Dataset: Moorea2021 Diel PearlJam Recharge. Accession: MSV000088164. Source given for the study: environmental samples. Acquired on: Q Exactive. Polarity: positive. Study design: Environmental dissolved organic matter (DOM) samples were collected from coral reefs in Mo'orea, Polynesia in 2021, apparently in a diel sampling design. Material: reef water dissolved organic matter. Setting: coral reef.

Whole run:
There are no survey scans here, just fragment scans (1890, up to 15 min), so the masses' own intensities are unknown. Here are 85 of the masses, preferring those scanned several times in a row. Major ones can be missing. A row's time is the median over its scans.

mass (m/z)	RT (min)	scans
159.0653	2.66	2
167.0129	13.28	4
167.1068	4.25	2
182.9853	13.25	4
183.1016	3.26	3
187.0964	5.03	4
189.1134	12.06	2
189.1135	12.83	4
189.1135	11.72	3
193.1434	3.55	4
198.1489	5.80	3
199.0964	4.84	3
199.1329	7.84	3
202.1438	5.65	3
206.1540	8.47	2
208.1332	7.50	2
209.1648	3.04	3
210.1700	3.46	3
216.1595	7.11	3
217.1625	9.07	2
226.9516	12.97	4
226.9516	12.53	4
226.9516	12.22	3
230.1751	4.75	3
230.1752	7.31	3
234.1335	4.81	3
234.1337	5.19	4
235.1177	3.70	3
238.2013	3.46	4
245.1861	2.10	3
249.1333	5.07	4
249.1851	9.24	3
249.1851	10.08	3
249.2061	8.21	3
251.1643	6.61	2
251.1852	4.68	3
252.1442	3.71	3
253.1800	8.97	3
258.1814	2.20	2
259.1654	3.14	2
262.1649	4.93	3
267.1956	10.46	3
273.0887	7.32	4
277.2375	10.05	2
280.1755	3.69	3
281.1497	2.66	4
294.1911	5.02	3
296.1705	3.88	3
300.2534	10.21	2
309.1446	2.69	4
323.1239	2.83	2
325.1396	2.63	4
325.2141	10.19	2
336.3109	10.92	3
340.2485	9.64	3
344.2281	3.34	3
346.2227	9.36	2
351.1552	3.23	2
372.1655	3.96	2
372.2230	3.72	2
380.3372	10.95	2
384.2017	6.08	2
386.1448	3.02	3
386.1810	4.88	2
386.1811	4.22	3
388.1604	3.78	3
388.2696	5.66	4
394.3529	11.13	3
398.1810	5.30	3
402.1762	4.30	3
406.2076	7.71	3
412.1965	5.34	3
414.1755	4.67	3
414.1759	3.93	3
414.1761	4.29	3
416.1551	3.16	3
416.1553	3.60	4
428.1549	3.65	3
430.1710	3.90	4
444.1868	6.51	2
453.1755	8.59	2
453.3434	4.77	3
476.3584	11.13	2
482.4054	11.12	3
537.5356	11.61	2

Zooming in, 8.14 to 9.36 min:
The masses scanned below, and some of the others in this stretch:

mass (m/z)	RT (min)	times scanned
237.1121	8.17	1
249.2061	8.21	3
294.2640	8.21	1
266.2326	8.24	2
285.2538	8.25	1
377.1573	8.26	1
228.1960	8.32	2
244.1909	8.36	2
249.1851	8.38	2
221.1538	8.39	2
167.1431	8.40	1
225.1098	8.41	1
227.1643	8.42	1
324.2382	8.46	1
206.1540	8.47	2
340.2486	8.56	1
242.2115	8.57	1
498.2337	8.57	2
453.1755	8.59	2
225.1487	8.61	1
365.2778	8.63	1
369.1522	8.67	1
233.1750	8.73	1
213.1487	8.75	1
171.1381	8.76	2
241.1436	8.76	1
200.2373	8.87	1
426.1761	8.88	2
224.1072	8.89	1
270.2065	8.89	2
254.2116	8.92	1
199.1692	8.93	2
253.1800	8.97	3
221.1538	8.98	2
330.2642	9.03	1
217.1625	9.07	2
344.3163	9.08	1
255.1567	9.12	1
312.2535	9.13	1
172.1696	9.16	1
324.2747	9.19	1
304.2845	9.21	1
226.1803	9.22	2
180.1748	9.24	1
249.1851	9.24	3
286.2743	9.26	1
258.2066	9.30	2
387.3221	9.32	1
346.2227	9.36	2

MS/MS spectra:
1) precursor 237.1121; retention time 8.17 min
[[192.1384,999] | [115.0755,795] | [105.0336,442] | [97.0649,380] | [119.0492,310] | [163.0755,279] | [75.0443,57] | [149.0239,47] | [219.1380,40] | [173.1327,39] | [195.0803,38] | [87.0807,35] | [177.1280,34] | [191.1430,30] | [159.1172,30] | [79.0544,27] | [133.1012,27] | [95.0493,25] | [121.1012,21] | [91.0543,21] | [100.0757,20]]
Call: C13H17O4+; most likely C13H16O4 as [M+H]+. No structure assigned.
Peak formulas, by exact mass:
  75.0443 C3H7O2+
  97.0649 C6H9O+
  105.0336 C7H5O+
  115.0755 C6H11O2+
  119.0492 C8H7O+
  149.0239 C8H5O3+
  163.0755 C10H11O2+

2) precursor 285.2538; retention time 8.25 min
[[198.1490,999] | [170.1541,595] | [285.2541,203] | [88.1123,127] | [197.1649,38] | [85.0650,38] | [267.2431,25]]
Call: [M+H]+ of C16H32N2O2; best candidate, uncertain: N,N'-dipentylhexanediamide, CCCCCNC(=O)CCCCC(=O)NCCCCC.
Candidates for C16H32N2O2 [M+H]+, with the chance of each:
  N,N'-dipentylhexanediamide, CCCCCNC(=O)CCCCC(=O)NCCCCC 0.59
  N,N'-bis(3-methylbutyl)hexanediamide, CC(C)CCNC(=O)CCCCC(=O)NCCC(C)C 0.06
  not listed 0.35
Peak formulas, by exact mass:
  88.1123 C5H14N+
  170.1541 C10H20NO+
  198.1490 C11H20NO2+
  285.2541 C16H33N2O2+ (precursor)

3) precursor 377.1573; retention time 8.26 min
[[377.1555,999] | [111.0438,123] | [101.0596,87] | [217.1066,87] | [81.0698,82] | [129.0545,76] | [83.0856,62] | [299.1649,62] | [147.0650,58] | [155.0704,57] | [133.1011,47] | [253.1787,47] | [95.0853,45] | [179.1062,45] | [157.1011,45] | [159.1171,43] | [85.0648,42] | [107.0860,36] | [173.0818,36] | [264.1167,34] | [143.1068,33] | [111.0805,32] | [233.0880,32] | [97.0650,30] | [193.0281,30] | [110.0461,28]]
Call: C18H26NaO7+; most likely C18H26O7 as [M+Na]+. No structure assigned. This ion alone may not settle the call.
Peak formulas, by exact mass:
  81.0698 C6H9+
  83.0856 C6H11+
  85.0648 C5H9O+
  95.0853 C7H11+
  97.0650 C6H9O+
  101.0596 C5H9O2+
  107.0860 C8H11+
  111.0438 C6H7O2+
  111.0805 C7H11O+
  129.0545 C6H9O3+
  133.1011 C10H13+
  143.1068 C8H15O2+
  147.0650 C6H11O4+
  155.0704 C8H11O3+
  157.1011 C12H13+
  159.1171 C12H15+
  173.0818 C8H13O4+
  179.1062 C11H15O2+
  217.1066 C10H17O5+
  377.1555 C18H26NaO7+ (precursor)

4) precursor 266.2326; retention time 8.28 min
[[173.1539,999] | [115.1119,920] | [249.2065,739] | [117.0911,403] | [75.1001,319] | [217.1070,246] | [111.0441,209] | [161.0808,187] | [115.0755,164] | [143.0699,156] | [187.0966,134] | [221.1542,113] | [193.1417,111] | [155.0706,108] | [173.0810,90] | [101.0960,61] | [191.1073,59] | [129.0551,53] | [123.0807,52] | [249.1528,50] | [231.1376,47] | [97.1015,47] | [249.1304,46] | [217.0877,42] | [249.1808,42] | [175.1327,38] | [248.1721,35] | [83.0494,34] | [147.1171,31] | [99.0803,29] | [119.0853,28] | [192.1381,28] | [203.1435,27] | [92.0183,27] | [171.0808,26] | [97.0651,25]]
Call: [M+NH4]+ of C13H28O4; best candidate, uncertain: Tri(propylene glycol) butyl ether, CCCCOCC(C)OCC(C)OCC(C)O.
Candidates for C13H28O4 [M+NH4]+, with the chance of each:
  Tri(propylene glycol) butyl ether, CCCCOCC(C)OCC(C)OCC(C)O 0.66
  3-[3-(3-butoxypropoxy)propoxy]propan-1-ol, CCCCOCCCOCCCOCCCO 0.08
  not listed 0.26
Peak formulas, by exact mass:
  97.1015 C7H13+
  101.0960 C6H13O+
  115.0755 C6H11O2+
  115.1119 C7H15O+
  117.0911 C6H13O2+
  123.0807 C8H11O+
  173.1539 C10H21O2+
  249.2065 C13H29O4+

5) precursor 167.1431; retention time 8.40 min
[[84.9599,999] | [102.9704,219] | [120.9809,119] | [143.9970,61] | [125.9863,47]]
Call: The ion is C11H19O+. This ion alone may not settle the call. Some main peaks are unassigned, so the spectrum may be mixed.

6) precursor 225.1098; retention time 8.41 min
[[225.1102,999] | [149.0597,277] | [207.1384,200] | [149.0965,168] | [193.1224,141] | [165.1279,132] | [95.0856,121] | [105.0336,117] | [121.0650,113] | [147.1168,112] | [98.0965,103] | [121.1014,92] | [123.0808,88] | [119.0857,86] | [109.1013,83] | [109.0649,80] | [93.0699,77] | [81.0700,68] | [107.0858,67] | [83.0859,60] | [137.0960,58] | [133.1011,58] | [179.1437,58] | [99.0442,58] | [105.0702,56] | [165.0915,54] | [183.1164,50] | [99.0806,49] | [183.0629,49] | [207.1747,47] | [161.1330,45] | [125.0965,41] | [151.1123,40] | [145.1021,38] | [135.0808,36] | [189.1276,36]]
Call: C10H18NaO4+; most likely C10H18O4 as [M+Na]+. No structure assigned. This ion alone may not settle the call.
Peak formulas, by exact mass:
  81.0700 C6H9+
  83.0859 C6H11+
  93.0699 C7H9+
  95.0856 C7H11+
  99.0442 C5H7O2+
  99.0806 C6H11O+
  105.0336 C7H5O+
  105.0702 C8H9+
  107.0858 C8H11+
  109.0649 C7H9O+
  109.1013 C8H13+
  119.0857 C9H11+
  121.0650 C8H9O+
  121.1014 C9H13+
  123.0808 C8H11O+
  125.0965 C8H13O+
  133.1011 C10H13+
  135.0808 C9H11O+
  137.0960 C9H13O+
  149.0965 C10H13O+
  151.1123 C10H15O+
  165.0915 C10H13O2+
  183.0629 C7H12NaO4+
  225.1102 C10H18NaO4+ (precursor)

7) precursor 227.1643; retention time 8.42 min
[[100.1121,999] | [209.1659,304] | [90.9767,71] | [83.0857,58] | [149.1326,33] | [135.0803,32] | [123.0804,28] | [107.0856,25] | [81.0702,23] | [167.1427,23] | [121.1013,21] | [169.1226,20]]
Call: C13H23O3+; most likely C13H22O3 as [M+H]+. No structure assigned. Some main peaks are unassigned, so the spectrum may be mixed.

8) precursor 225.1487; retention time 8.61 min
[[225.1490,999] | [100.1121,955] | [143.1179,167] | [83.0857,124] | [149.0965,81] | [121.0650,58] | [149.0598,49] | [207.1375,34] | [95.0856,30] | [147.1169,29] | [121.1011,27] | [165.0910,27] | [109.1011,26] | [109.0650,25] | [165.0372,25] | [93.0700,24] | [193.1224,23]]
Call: The ion is C13H21O3+. This scan alone may not settle the call.

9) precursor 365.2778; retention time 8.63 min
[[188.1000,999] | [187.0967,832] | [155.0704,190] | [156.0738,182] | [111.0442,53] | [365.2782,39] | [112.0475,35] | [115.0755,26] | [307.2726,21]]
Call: Tentative composition C19H38N2NaO3+. This scan alone may not settle the call. Some main peaks are unassigned, so the spectrum may be mixed.

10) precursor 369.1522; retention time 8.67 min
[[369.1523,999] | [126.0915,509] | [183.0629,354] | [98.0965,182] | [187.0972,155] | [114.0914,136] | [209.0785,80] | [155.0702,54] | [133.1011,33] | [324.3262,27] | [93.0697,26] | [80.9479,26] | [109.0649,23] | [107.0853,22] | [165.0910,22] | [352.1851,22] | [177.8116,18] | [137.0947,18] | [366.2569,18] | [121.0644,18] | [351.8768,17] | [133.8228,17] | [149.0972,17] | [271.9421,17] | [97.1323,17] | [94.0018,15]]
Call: The ion is C16H26NaO8+. This scan alone may not settle the call.

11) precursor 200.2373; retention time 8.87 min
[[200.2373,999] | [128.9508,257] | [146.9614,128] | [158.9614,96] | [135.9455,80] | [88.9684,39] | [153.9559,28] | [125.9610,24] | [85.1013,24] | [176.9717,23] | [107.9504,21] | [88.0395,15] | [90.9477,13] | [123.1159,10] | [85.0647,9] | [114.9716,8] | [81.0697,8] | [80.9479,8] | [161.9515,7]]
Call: Tentative composition C13H30N+. The call may need more than this one scan.

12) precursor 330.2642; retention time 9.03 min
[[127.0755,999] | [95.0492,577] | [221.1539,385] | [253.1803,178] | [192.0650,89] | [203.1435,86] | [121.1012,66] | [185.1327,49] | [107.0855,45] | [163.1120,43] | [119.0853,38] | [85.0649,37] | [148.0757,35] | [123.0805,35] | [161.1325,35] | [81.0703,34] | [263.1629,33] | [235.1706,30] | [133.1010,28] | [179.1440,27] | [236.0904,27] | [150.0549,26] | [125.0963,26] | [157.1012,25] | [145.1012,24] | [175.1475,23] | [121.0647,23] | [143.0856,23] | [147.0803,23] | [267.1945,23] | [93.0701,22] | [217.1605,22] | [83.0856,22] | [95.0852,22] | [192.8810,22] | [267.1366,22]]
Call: C18H36NO4+; most likely C18H32O4 as [M+NH4]+. No structure assigned.
Peak formulas, by exact mass:
  95.0492 C6H7O+
  107.0855 C8H11+
  121.1012 C9H13+
  127.0755 C7H11O2+
  163.1120 C11H15O+
  253.1803 C15H25O3+

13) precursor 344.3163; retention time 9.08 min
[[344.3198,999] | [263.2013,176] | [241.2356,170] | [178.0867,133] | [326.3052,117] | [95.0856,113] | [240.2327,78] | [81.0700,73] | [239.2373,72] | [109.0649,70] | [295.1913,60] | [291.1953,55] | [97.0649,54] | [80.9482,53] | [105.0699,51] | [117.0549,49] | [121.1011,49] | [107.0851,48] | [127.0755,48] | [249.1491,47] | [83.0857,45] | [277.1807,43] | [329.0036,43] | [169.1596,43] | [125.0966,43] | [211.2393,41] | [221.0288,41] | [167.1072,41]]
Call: Losses from the precursor: H2O to 326.3052. Fragments with one fitting formula: 127.0755 C7H11O2+, 125.0966 C8H13O+, 121.1011 C9H13+, 117.0549 C5H9O3+, 109.0649 C7H9O+, 107.0851 C8H11+, 105.0699 C8H9+, 97.0649 C6H9O+, 95.0856 C7H11+, 83.0857 C6H11+, 81.0700 C6H9+.

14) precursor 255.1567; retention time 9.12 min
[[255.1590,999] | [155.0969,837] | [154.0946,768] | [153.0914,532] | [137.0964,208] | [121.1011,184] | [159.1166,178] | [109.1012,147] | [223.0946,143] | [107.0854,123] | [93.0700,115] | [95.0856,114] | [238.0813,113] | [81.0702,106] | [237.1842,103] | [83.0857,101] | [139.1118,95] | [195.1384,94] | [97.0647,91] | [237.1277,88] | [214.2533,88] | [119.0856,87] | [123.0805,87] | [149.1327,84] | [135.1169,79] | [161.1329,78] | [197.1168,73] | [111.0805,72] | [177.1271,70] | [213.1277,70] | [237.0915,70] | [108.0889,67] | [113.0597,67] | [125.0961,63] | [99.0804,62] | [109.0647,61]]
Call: Fragments with one fitting formula: 99.0804 C6H11O+, 83.0857 C6H11+.

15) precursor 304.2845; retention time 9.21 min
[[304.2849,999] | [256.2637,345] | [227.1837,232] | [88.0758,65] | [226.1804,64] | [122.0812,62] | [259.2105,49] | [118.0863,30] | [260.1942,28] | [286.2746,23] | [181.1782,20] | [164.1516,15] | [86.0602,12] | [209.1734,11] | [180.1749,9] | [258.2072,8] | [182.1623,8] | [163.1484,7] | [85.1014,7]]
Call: Tentatively N,N-bis(2-hydroxyethyl)tridecan-1-amine oxide, CCCCCCCCCCCCC[N+]([O-])(CCO)CCO or a related isomer (C17H37NO3, [M+H]+). This scan alone may not settle the call.
Peak formulas, by exact mass:
  88.0758 C4H10NO+
  118.0863 C5H12NO2+
  122.0812 C4H12NO3+
  256.2637 C16H34NO+
  286.2746 C17H36NO2+
  304.2849 C17H38NO3+ (precursor)

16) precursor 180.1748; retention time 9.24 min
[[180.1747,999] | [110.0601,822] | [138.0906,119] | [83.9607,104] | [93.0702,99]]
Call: Tentative composition C12H22N+.

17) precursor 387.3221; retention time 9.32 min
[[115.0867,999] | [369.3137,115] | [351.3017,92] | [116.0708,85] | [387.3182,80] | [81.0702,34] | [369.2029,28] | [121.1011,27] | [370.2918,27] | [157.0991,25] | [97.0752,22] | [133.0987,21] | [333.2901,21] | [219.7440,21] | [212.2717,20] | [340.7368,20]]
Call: Tentatively 3-hydroxyhexadecanoyl ornithine, CCCCCCCCCCCCCC(O)CC(=O)NC(CCCN)C(=O)O or a related isomer (C21H42N2O4, [M+H]+).
Peak formulas, by exact mass:
  115.0867 C5H11N2O+
  116.0708 C5H10NO2+
  351.3017 C21H39N2O2+
  387.3182 C21H43N2O4+ (precursor)

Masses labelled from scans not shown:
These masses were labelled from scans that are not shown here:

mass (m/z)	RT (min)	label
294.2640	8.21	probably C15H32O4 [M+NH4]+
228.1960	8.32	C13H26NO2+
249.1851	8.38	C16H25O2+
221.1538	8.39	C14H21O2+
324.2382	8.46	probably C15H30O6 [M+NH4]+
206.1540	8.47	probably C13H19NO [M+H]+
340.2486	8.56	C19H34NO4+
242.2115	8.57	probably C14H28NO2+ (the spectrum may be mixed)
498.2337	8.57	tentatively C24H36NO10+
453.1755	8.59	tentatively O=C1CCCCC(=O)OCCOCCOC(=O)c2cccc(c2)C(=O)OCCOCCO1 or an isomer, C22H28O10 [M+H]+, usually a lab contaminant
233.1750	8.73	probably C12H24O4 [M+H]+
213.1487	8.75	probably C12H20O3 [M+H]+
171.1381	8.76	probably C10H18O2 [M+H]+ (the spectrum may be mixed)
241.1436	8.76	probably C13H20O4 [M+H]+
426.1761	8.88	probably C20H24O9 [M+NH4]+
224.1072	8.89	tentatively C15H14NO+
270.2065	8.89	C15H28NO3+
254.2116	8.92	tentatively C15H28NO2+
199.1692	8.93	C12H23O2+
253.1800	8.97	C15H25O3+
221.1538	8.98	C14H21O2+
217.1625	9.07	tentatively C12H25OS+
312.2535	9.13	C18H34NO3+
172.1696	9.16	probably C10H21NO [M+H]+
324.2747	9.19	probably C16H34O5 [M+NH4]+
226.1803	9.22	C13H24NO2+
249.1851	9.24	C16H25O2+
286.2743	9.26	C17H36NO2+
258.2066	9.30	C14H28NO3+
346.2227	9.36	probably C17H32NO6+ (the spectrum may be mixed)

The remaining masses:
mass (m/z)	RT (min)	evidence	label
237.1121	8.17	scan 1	probably C13H16O4 [M+H]+
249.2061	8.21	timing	probably [M+H]+ of the molecule that gives 266.2326 (tentatively Tri(propylene glycol) butyl ether), usually a lab contaminant
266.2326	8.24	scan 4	tentatively Tri(propylene glycol) butyl ether, C13H28O4 [M+NH4]+, usually a lab contaminant
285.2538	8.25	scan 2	tentatively N,N'-dipentylhexanediamide, C16H32N2O2 [M+H]+, usually a lab contaminant
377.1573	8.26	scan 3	probably C18H26O7 [M+Na]+
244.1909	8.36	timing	probably [M+NH4]+ of the molecule that gives 227.1643 (C13H22O3)
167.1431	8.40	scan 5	probably C11H19O+ (the spectrum may be mixed)
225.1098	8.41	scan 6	probably C10H18O4 [M+Na]+
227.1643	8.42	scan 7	probably C13H22O3 [M+H]+ (the spectrum may be mixed)
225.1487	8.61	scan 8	probably C13H21O3+
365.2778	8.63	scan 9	tentatively C19H38N2NaO3+ (the spectrum may be mixed)
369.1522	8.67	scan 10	probably C16H26NaO8+
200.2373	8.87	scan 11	tentatively C13H30N+
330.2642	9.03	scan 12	probably C18H32O4 [M+NH4]+
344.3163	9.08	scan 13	unknown
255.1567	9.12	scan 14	unknown
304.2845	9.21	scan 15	tentatively N,N-bis(2-hydroxyethyl)tridecan-1-amine oxide or an isomer, C17H37NO3 [M+H]+, usually a lab contaminant
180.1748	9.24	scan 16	tentatively C12H22N+
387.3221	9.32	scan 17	tentatively 3-hydroxyhexadecanoyl ornithine or an isomer, C21H42N2O4 [M+H]+

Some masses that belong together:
- At 8.24 min, 2 masses probably come from one molecule, tentatively Tri(propylene glycol) butyl ether (C13H28O4), usually a lab contaminant: 266.2326 [M+NH4]+ and 249.2061 [M+H]+.
- At 8.42 min, 2 masses probably come from one molecule, C13H22O3: 227.1643 [M+H]+ and 244.1909 [M+NH4]+.